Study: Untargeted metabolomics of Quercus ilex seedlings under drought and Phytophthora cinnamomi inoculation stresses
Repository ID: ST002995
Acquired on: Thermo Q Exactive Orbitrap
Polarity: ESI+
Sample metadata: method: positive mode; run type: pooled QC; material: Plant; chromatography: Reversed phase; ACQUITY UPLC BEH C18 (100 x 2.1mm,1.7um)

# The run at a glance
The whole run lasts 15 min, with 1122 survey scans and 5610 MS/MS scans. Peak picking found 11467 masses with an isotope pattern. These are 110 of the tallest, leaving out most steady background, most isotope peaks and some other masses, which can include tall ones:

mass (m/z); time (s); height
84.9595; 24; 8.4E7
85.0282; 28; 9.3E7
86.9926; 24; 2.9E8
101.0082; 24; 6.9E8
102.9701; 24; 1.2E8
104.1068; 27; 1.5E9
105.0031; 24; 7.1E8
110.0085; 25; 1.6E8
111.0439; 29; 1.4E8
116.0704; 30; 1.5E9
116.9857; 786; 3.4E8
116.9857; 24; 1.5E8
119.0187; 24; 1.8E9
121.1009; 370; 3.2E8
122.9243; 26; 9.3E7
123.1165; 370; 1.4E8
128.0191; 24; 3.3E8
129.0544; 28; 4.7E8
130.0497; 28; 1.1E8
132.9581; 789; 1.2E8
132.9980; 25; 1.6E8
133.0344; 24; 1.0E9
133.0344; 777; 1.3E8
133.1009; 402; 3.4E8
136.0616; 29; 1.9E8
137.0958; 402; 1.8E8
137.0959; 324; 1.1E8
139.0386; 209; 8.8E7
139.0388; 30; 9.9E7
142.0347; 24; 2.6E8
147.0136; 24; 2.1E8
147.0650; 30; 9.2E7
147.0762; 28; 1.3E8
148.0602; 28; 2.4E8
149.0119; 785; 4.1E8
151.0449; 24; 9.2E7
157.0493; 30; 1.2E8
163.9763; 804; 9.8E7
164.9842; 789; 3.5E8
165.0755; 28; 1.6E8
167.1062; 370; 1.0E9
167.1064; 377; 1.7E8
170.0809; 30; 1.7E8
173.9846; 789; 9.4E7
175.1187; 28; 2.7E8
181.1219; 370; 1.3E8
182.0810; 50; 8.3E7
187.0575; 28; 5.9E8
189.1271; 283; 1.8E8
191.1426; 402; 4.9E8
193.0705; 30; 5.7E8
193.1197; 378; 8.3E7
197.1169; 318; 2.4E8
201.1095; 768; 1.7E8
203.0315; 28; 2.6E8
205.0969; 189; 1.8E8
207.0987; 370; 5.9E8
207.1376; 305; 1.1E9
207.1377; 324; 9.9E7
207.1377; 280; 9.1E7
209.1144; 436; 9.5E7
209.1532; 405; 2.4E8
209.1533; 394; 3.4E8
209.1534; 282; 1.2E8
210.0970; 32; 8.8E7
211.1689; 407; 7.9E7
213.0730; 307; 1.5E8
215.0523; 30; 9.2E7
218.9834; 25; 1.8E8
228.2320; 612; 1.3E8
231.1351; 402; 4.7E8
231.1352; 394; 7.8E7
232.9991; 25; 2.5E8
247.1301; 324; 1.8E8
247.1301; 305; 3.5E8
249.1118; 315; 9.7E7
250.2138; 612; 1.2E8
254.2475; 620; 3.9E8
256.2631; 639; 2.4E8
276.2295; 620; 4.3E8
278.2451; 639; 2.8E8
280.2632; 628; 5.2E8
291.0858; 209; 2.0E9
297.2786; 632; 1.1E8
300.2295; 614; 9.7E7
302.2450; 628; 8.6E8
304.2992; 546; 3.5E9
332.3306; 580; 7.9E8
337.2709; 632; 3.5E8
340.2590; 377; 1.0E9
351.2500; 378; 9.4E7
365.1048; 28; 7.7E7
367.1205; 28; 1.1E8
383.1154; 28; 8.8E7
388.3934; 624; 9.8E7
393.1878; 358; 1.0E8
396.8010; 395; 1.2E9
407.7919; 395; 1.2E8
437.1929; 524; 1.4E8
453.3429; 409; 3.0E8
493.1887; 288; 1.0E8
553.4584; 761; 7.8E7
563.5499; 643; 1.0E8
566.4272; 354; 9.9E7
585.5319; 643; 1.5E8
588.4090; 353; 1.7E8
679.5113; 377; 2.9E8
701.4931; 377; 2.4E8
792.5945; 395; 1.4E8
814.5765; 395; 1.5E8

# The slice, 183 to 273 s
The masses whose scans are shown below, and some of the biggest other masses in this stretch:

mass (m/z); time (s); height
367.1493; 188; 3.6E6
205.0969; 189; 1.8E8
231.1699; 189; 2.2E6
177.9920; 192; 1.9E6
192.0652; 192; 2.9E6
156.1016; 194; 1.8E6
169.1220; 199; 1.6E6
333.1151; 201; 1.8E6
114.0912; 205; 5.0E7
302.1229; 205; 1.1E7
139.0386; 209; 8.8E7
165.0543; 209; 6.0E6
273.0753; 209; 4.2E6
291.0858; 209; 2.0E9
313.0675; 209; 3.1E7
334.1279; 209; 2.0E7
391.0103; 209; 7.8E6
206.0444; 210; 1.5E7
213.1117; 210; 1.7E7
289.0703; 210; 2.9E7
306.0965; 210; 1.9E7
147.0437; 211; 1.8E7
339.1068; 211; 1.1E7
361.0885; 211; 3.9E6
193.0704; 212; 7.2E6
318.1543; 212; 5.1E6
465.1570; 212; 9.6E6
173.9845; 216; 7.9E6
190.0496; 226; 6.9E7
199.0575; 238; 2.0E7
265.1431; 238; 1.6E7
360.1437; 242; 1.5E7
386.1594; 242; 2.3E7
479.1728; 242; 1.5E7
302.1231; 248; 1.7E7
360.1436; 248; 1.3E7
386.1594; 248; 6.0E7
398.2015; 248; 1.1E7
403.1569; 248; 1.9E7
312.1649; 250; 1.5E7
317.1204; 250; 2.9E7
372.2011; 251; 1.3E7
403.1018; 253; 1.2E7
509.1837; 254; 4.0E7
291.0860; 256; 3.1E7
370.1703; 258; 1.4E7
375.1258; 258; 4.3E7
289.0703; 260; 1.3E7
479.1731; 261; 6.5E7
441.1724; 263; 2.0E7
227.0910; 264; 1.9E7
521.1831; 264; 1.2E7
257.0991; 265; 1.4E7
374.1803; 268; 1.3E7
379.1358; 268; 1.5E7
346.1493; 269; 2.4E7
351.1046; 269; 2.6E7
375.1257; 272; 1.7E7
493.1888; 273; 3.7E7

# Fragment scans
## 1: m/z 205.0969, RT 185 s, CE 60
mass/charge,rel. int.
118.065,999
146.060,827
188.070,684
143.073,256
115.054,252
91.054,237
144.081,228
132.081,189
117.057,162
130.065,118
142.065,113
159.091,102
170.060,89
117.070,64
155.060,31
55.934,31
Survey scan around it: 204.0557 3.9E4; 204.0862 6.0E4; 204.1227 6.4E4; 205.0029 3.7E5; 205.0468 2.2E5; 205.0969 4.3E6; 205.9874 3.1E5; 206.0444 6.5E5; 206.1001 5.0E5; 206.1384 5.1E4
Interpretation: [M+H]+ of Tryptophan (C11H12N2O2); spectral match. NC(Cc1c[nH]c2ccccc12)C(=O)O.
Annotated peaks: 188.070: C11H10NO2+; 170.060: C11H8NO+; 159.091: C10H11N2+ tryptophan immonium; 146.060: C9H8NO+; 144.081: C10H10N+; 143.073: C10H9N+•; 142.065: C10H8N+; 132.081: C9H10N+ (piece *Cc1c[nH]c2ccccc12); 130.065: C9H8N+ indolylmethyl (quinolinium); 118.065: C8H8N+ (piece *c1c[nH]c2ccccc12); 117.057: C8H7N+•; 115.054: C9H7+; 91.054: C7H7+

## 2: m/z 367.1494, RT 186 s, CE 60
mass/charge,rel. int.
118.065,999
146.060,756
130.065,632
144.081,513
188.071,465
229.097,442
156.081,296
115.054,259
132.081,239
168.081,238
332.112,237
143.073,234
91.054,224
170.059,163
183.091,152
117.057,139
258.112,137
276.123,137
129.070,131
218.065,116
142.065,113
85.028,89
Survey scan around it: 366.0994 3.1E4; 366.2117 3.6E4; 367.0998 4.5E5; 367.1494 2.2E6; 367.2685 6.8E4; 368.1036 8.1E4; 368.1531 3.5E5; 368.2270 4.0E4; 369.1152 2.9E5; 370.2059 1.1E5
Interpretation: Level 3: C17H22N2O7 | [M+H]+ | 1-beta-D-Glucopyranosyl-L-tryptophan or isomer | NC(Cc1cn(C2OC(CO)C(O)C(O)C2O)c2ccccc12)C(=O)O.
Annotated peaks: 332.112: C17H18NO6+; 276.123: C15H18NO4+; 258.112: C15H16NO3+; 229.097: C13H13N2O2+; 218.065: C8H12NO6+; 188.071: C11H10NO2+; 183.091: C12H11N2+; 170.059: C11H8NO+; 168.081: C12H10N+; 156.081: C11H10N+; 146.060: C9H8NO+; 144.081: C10H10N+; 143.073: C10H9N+•; 132.081: C9H10N+; 130.065: C9H8N+; 129.070: C10H9+; 118.065: C8H8N+; 85.028: C4H5O2+

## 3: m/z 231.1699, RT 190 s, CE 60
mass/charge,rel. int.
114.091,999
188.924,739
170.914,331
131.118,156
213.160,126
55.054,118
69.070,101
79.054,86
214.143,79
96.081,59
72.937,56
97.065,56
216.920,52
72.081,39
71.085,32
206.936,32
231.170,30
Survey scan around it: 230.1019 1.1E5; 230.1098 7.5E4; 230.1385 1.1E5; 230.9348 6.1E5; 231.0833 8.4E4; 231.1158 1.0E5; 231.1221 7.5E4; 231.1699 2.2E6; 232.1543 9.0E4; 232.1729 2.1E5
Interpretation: Tentative composition C11H23N2O3+.
Annotated peaks: 231.170: precursor; 214.143: C11H20NO3+; 213.160: C11H21N2O2+; 131.118: C6H15N2O+; 114.091: C6H12NO+; 97.065: C6H9O+; 96.081: C6H10N+; 79.054: C6H7+; 69.070: C5H9+; 55.054: C4H7+

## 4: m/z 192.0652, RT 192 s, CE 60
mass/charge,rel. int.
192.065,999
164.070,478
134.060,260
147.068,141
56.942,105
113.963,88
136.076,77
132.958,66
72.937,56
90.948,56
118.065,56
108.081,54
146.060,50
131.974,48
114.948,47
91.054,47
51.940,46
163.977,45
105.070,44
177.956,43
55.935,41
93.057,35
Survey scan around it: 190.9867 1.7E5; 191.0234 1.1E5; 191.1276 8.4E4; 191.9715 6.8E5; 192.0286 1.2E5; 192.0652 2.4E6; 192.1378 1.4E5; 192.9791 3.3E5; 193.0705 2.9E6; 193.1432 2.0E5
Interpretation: Precursor loses CO to 164.070, CH2O2 to 146.060, C2H2O3 to 118.065. By mass alone: 136.076 C8H10NO+, 118.065 C8H8N+, 105.070 C8H9+, 91.054 C7H7+.

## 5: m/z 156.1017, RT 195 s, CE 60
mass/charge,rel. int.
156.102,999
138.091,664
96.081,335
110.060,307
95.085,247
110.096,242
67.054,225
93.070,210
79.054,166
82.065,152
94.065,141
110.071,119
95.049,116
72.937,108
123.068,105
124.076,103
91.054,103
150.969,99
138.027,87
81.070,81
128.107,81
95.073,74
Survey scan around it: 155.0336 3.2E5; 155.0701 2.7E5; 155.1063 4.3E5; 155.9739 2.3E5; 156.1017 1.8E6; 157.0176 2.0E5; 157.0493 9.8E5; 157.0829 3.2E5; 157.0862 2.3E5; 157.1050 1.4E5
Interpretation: Likely formula C8H13NO2 ([M+H]+, ion C8H14NO2+).
Annotated peaks: 156.102: precursor; 138.091: C8H12NO+; 128.107: C7H14NO+; 124.076: C7H10NO+; 123.068: C7H9NO+•; 110.096: C7H12N+; 110.060: C6H8NO+; 96.081: C6H10N+; 95.085: C7H11+; 95.049: C6H7O+; 94.065: C6H8N+; 93.070: C7H9+; 91.054: C7H7+; 82.065: C5H8N+; 81.070: C6H9+; 79.054: C6H7+; 67.054: C5H7+

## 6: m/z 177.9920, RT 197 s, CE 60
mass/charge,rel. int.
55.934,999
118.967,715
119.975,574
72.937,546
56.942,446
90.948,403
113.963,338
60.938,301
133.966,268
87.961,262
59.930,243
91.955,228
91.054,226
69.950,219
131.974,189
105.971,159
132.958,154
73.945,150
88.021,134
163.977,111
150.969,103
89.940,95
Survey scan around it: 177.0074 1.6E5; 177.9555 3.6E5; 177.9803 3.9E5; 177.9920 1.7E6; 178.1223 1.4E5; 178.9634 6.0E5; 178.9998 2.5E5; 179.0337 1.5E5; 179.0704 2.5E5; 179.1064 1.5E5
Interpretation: Reads as inorganic or metal-containing ion.

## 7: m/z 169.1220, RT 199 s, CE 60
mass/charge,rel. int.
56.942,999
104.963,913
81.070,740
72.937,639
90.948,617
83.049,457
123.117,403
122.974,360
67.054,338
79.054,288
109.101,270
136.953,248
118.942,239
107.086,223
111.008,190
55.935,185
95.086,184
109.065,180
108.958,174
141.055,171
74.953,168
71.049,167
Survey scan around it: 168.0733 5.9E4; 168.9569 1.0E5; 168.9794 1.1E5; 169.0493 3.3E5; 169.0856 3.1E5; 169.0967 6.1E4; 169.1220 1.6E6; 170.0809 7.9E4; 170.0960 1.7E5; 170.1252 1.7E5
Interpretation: Composition C10H17O2+; not identified further. Some main peaks are unassigned, so the spectrum may be mixed.

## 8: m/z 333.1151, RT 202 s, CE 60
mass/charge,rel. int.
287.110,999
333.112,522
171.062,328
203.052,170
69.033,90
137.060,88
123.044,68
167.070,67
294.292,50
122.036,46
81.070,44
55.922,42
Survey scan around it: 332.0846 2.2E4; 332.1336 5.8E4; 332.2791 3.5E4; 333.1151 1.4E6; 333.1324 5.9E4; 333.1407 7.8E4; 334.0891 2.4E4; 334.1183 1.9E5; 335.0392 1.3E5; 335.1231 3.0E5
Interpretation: Precursor loses CH2O2 to 287.110, C6H10O5 to 171.062. Tentative formulas, best first: C12H22NaO9+ 0.60. Top candidate: [M+Na]+ of C12H22O9. Assuming C12H22NaO9+: peaks explained: 287.110 C11H20NaO7+, 203.052 C6H12NaO6+, 171.062 C6H12NaO4+, 167.070 C9H11O3+, 137.060 C8H9O2+, 123.044 C7H7O2+, 81.070 C6H9+, 69.033 C4H5O+.

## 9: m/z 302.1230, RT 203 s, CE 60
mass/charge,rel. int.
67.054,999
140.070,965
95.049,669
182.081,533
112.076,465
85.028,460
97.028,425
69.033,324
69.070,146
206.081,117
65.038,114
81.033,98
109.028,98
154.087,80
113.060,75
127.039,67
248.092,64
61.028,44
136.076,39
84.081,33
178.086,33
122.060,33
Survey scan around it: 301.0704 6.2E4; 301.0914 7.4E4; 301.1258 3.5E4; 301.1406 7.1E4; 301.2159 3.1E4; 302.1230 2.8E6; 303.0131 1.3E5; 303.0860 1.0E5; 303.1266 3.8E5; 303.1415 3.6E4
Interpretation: Composition C13H20NO7+; not identified further.
Annotated peaks: 248.092: C13H14NO4+; 206.081: C11H12NO3+; 182.081: C9H12NO3+; 154.087: C8H12NO2+; 140.070: C7H10NO2+; 127.039: C6H7O3+; 113.060: C6H9O2+; 112.076: C6H10NO+; 109.028: C6H5O2+; 97.028: C5H5O2+; 95.049: C6H7O+; 85.028: C4H5O2+; 81.033: C5H5O+; 69.070: C5H9+; 69.033: C4H5O+; 67.054: C5H7+; 65.038: C5H5+; 61.028: C2H5O2+

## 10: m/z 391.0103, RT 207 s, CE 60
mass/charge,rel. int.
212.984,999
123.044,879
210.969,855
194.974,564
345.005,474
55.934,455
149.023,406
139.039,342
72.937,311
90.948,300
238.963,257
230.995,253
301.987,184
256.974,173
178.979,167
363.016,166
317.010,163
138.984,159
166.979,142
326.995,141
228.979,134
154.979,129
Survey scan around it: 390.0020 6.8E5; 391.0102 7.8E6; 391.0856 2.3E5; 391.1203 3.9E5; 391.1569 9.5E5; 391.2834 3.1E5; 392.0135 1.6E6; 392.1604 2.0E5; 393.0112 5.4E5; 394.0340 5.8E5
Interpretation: Reads as inorganic or metal-containing ion.

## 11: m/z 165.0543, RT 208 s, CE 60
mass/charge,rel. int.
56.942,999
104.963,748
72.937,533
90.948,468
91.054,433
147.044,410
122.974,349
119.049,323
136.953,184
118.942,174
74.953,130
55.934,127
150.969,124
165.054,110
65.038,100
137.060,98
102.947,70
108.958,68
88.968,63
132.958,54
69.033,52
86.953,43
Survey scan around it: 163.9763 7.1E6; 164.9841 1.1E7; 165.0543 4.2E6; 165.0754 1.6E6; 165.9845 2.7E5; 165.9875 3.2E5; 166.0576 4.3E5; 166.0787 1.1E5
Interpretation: Tentative composition C9H9O3+. Some main peaks are unassigned, so the spectrum may be mixed. The spectrum may be mixed.

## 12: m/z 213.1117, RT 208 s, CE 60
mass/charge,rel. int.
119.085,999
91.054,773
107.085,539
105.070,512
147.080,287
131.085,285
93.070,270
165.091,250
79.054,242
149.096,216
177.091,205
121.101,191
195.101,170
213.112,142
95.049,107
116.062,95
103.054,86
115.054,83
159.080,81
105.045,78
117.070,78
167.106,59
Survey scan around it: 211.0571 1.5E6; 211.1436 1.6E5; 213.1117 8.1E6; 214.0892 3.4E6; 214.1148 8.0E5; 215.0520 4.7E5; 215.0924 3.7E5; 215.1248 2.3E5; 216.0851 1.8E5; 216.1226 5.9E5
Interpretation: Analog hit: 12-hydroxyjasmonic acid | O=C(O)CC1CCC(=O)C1CC=CCCO | [M+H]+ | delta -14.0157 | -CH2. (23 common, 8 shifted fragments) That gives C11H16O4 ([M+H]+). The link is tentative.
Annotated peaks: 213.112: precursor; 195.101: C11H15O3+; 177.091: C11H13O2+; 167.106: C10H15O2+; 165.091: C10H13O2+; 159.080: C11H11O+; 149.096: C10H13O+; 147.080: C10H11O+; 131.085: C10H11+; 121.101: C9H13+; 119.085: C9H11+; 117.070: C9H9+; 115.054: C9H7+; 107.085: C8H11+; 105.070: C8H9+; 103.054: C8H7+; 95.049: C6H7O+; 93.070: C7H9+; 91.054: C7H7+; 79.054: C6H7+

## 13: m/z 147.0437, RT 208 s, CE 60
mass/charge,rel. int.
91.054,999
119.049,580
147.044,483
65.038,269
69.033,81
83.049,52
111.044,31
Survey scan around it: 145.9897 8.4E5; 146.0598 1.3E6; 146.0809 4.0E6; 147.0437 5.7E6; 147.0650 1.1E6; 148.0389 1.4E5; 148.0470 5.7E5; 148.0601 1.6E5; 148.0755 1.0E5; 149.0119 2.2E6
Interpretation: Composition C9H7O2+; not identified further. Possibly formed in the source.
Annotated peaks: 147.044: precursor; 119.049: C8H7O+; 91.054: C7H7+; 65.038: C5H5+

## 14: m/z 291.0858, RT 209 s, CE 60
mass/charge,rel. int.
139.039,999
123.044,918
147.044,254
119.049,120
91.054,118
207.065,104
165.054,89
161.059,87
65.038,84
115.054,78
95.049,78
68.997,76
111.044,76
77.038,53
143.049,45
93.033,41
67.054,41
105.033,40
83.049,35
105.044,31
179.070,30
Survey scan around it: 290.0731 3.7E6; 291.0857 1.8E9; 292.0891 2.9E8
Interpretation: Neutral formula C15H14O6 ([M+H]+); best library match epicatechin, SMILES Oc1cc(O)c2c(c1)OC(c1ccc(O)c(O)c1)C(O)C2. Alternative with the same formula: 3`,4,4`,5,7-Pentahydroxyflavan (Oc1cc(O)c2c(c1)OC(c1ccc(O)c(O)c1)CC2O). (Phenylpropanoids and polyketides > Flavonoids).
Annotated peaks: 179.070: C10H11O3+; 165.054: C9H9O3+; 161.059: C10H9O2+; 147.044: C9H7O2+; 143.049: C10H7O+; 139.039: C7H7O3+; 123.044: C7H7O2+; 119.049: C8H7O+; 115.054: C9H7+; 111.044: C6H7O2+; 105.033: C7H5O+; 95.049: C6H7O+; 93.033: C6H5O+; 91.054: C7H7+; 83.049: C5H7O+; 77.038: C6H5+; 68.997: C3HO2+; 67.054: C5H7+; 65.038: C5H5+

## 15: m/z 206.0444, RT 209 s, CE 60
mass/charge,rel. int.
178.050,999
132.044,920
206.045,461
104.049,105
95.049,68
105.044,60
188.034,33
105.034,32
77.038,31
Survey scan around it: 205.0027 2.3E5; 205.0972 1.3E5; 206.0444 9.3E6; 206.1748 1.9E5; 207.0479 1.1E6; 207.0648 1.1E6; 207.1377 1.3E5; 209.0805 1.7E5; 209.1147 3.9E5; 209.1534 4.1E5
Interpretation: [M+H]+, C10H7NO4, OC(=O)c1cc(=O)c2cccc(O)c2[nH]1, xanthurenic acid [level 2].
Annotated peaks: 206.045: precursor; 178.050: C9H8NO3+; 132.044: C8H6NO+; 105.034: C7H5O+; 104.049: C7H6N+; 77.038: C6H5+ phenyl

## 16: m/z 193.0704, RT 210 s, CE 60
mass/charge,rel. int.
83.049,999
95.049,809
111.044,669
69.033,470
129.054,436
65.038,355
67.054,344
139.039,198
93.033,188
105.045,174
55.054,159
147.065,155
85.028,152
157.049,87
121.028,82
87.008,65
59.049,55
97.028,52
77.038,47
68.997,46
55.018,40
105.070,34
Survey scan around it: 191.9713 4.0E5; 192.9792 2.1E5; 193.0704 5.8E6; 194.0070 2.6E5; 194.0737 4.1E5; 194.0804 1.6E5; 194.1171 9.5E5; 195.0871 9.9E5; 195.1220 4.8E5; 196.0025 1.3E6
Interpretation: C7H12O6, seen as [M+H]+. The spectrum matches Quinic acid, O=C(O)C1(O)CC(O)C(O)C(O)C1 (MSI level 2). (Organic oxygen compounds > Organooxygen compounds).
Annotated peaks: 157.049: C7H9O4+; 147.065: C6H11O4+; 139.039: C7H7O3+; 129.054: C6H9O3+; 121.028: C7H5O2+; 111.044: C6H7O2+; 97.028: C5H5O2+; 95.049: C6H7O+; 93.033: C6H5O+; 87.008: C3H3O3+; 85.028: C4H5O2+; 83.049: C5H7O+; 69.033: C4H5O+; 68.997: C3HO2+; 67.054: C5H7+; 65.038: C5H5+; 55.054: C4H7+

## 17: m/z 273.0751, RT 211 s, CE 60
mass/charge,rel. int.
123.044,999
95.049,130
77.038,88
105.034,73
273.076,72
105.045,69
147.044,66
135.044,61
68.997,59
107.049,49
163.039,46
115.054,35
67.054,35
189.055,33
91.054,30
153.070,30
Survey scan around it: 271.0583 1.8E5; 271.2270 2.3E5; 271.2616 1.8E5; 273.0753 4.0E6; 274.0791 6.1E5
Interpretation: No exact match. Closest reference: a known compound, O=c1cc(-c2ccc(O)c(O)c2O)oc2ccccc12 ([M+H]+ 271.0601), shifted by +2.0157 (+H2). 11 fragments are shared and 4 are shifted. That gives C15H12O5 ([M+H]+). The scaffold is a hypothesis.
Annotated peaks: 273.076: precursor; 153.070: C12H9+; 135.044: C8H7O2+; 123.044: C7H7O2+; 115.054: C9H7+; 107.049: C7H7O+; 105.034: C7H5O+; 95.049: C6H7O+; 77.038: C6H5+; 67.054: C5H7+

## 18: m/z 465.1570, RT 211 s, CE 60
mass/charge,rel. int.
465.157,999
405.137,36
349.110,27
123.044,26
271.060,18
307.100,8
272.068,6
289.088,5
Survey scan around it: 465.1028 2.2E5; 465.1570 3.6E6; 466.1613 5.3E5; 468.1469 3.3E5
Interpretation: Composition C17H30NaO13+; not identified further.
Annotated peaks: 465.157: precursor; 405.137: C15H26NaO11+; 349.110: C12H22NaO10+; 307.100: C10H20NaO9+; 289.088: C10H18NaO8+; 123.044: C7H7O2+

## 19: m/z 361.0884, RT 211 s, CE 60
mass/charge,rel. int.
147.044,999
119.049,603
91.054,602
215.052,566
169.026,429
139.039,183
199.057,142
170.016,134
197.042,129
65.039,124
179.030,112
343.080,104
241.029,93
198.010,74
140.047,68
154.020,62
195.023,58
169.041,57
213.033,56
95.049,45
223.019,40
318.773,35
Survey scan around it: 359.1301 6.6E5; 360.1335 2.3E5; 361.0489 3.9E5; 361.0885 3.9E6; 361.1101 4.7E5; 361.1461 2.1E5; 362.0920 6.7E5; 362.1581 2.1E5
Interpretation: Tentative: 1,3,4-trihydroxy-5-[(E)-3-(4-hydroxyphenyl)prop-2-enoyl]oxycyclohexane-1-carboxylic acid (C16H18O8, [M+Na]+), O=C(C=Cc1ccc(O)cc1)OC1CC(O)(C(=O)O)CC(O)C1O, or a close isomer.
Annotated peaks: 215.052: C7H12NaO6+; 199.057: C7H12NaO5+; 197.042: C7H10NaO5+; 169.026: C9H6NaO2+; 147.044: C9H7O2+; 119.049: C8H7O+; 91.054: C7H7+

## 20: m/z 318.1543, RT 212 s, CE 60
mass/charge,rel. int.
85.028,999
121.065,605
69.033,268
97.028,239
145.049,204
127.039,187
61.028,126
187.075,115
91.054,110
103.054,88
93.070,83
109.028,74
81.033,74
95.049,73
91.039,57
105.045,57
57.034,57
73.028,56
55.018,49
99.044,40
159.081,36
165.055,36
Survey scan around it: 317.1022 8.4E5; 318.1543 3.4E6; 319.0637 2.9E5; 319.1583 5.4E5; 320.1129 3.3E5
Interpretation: [M+NH4]+, C14H20O7, C(COC1OC(CO)C(O)C(O)C1O)c1ccc(O)cc1, Salidroside [level 2] The isomer 2-[4-(2-hydroxyethyl)phenoxy]-6-(hydroxymethyl)oxane-3,4,5-triol (OCCc1ccc(OC2OC(CO)C(O)C(O)C2O)cc1) fits about as well. Compound class: Organic oxygen compounds > Organooxygen compounds.
Annotated peaks: 187.075: C12H11O2+; 159.081: C11H11O+; 145.049: C6H9O4+; 127.039: C6H7O3+; 121.065: C8H9O+; 109.028: C6H5O2+; 99.044: C5H7O2+; 97.028: C5H5O2+; 93.070: C7H9+; 91.039: C3H7O3+; 85.028: C4H5O2+; 81.033: C5H5O+; 73.028: C3H5O2+; 69.033: C4H5O+; 61.028: C2H5O2+; 57.034: C3H5O+; 55.018: C3H3O+

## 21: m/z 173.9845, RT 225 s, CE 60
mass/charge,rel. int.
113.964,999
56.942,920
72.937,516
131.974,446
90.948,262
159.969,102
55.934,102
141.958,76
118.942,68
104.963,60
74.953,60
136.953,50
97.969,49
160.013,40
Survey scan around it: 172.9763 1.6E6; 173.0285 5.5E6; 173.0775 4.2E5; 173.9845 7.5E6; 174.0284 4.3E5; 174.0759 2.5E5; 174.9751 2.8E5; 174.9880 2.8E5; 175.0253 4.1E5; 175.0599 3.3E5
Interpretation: Reads as inorganic or metal-containing ion.

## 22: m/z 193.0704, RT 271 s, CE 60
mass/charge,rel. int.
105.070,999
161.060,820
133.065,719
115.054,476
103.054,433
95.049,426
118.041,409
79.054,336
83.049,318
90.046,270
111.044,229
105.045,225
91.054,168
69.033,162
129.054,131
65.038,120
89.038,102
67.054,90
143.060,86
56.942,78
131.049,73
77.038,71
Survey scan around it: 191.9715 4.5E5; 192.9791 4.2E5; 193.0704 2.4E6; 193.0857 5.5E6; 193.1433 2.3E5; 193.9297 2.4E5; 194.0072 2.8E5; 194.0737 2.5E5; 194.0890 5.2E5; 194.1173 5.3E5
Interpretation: Composition C7H13O6+; not identified further. Some main peaks are unassigned, so the spectrum may be mixed. The spectrum may be mixed.

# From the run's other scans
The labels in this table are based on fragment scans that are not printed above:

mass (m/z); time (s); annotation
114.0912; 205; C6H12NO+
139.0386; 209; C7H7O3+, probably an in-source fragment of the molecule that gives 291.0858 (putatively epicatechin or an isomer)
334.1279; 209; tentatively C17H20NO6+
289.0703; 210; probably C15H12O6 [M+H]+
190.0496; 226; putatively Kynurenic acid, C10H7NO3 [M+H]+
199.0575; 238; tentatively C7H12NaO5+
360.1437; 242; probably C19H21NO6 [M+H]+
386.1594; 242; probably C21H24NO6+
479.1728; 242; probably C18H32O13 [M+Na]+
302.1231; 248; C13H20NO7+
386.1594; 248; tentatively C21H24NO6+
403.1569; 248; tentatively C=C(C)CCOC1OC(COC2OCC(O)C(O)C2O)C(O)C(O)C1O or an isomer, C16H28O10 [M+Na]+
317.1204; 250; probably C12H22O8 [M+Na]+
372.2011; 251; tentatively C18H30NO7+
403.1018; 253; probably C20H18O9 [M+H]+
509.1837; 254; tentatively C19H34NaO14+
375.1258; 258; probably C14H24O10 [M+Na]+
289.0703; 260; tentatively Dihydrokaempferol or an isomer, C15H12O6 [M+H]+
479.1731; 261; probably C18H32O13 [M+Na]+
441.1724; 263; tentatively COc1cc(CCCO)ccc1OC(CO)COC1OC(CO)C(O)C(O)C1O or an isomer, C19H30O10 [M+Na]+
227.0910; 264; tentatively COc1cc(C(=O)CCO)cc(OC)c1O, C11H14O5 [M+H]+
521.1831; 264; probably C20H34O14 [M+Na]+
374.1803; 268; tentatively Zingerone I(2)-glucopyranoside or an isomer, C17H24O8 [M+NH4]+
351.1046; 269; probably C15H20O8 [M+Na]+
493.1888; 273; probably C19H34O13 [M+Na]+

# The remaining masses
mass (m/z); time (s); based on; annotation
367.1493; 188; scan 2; tentatively 1-beta-D-Glucopyranosyl-L-tryptophan or an isomer, C17H22N2O7 [M+H]+
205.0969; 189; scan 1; putatively Tryptophan, C11H12N2O2 [M+H]+
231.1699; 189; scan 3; tentatively C11H23N2O3+
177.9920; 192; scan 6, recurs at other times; probably an inorganic or metal-containing ion (perhaps background, or a peak's tail)
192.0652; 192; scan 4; unknown
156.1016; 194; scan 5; probably C8H13NO2 [M+H]+
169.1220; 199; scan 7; probably C10H17O2+ (the spectrum may be mixed)
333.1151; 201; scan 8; unknown
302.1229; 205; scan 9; C13H20NO7+
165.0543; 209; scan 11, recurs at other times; tentatively C9H9O3+ (the spectrum may be mixed) (perhaps background, or a peak's tail)
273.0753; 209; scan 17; probably C15H12O5 [M+H]+
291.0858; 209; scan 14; putatively epicatechin or an isomer, C15H14O6 [M+H]+
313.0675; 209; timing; probably [M+Na]+ of the molecule that gives 291.0858 (putatively epicatechin or an isomer)
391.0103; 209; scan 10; probably an inorganic or metal-containing ion
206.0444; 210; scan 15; putatively xanthurenic acid, C10H7NO4 [M+H]+
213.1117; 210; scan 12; probably C11H16O4 [M+H]+
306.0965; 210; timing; probably [M+NH4]+ of the molecule that gives 289.0703 (C15H12O6)
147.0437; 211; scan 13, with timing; C9H7O2+, probably an in-source fragment of the molecule that gives 291.0858 (putatively epicatechin or an isomer)
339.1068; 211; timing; probably [M+H]+ of the molecule that gives 361.0885 (C16H18O8)
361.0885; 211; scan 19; tentatively 1,3,4-trihydroxy-5-[(E)-3-(4-hydroxyphenyl)prop-2-enoyl]oxycyclohexane-1-carboxylic acid or an isomer, C16H18O8 [M+Na]+
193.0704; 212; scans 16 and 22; putatively Quinic acid, C7H12O6 [M+H]+
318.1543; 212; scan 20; putatively Salidroside or an isomer, C14H20O7 [M+NH4]+
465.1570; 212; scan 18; C17H30NaO13+
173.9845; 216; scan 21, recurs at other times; probably an inorganic or metal-containing ion (perhaps background, or a peak's tail)
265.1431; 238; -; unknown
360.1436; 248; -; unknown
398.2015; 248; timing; probably [M+NH4]+ of the molecule that gives 403.1569 (tentatively C=C(C)CCOC1OC(COC2OCC(O)C(O)C2O)C(O)C(O)C1O or an isomer)
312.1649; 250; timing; probably [M+NH4]+ of the molecule that gives 317.1204 (C12H22O8)
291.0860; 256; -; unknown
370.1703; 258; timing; probably [M+NH4]+ of the molecule that gives 375.1258 (C14H24O10)
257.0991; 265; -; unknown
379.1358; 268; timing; probably [M+Na]+ of the molecule that gives 374.1803 (tentatively Zingerone I(2)-glucopyranoside or an isomer)
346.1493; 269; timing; probably [M+NH4]+ of the molecule that gives 351.1046 (C15H20O8)
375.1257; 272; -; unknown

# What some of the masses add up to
- At 209 s, 4 masses probably come from one molecule, putatively epicatechin or an isomer (C15H14O6): 291.0858 [M+H]+, 313.0675 [M+Na]+, 139.0386 fragment and 147.0437 fragment.
- At 210 s, 2 masses probably come from one molecule, C15H12O6: 289.0703 [M+H]+ and 306.0965 [M+NH4]+.
- At 211 s, 2 masses probably come from one molecule, tentatively 1,3,4-trihydroxy-5-[(E)-3-(4-hydroxyphenyl)prop-2-enoyl]oxycyclohexane-1-carboxylic acid or an isomer (C16H18O8): 361.0885 [M+Na]+ and 339.1068 [M+H]+.
- At 248 s, 2 masses probably come from one molecule, tentatively C=C(C)CCOC1OC(COC2OCC(O)C(O)C2O)C(O)C(O)C1O or an isomer (C16H28O10): 403.1569 [M+Na]+ and 398.2015 [M+NH4]+.
- At 250 s, 2 masses probably come from one molecule, C12H22O8: 317.1204 [M+Na]+ and 312.1649 [M+NH4]+.
- At 258 s, 2 masses probably come from one molecule, C14H24O10: 375.1258 [M+Na]+ and 370.1703 [M+NH4]+.
- At 268 s, 2 masses probably come from one molecule, tentatively Zingerone I(2)-glucopyranoside or an isomer (C17H24O8): 374.1803 [M+NH4]+ and 379.1358 [M+Na]+.
- At 269 s, 2 masses probably come from one molecule, C15H20O8: 351.1046 [M+Na]+ and 346.1493 [M+NH4]+.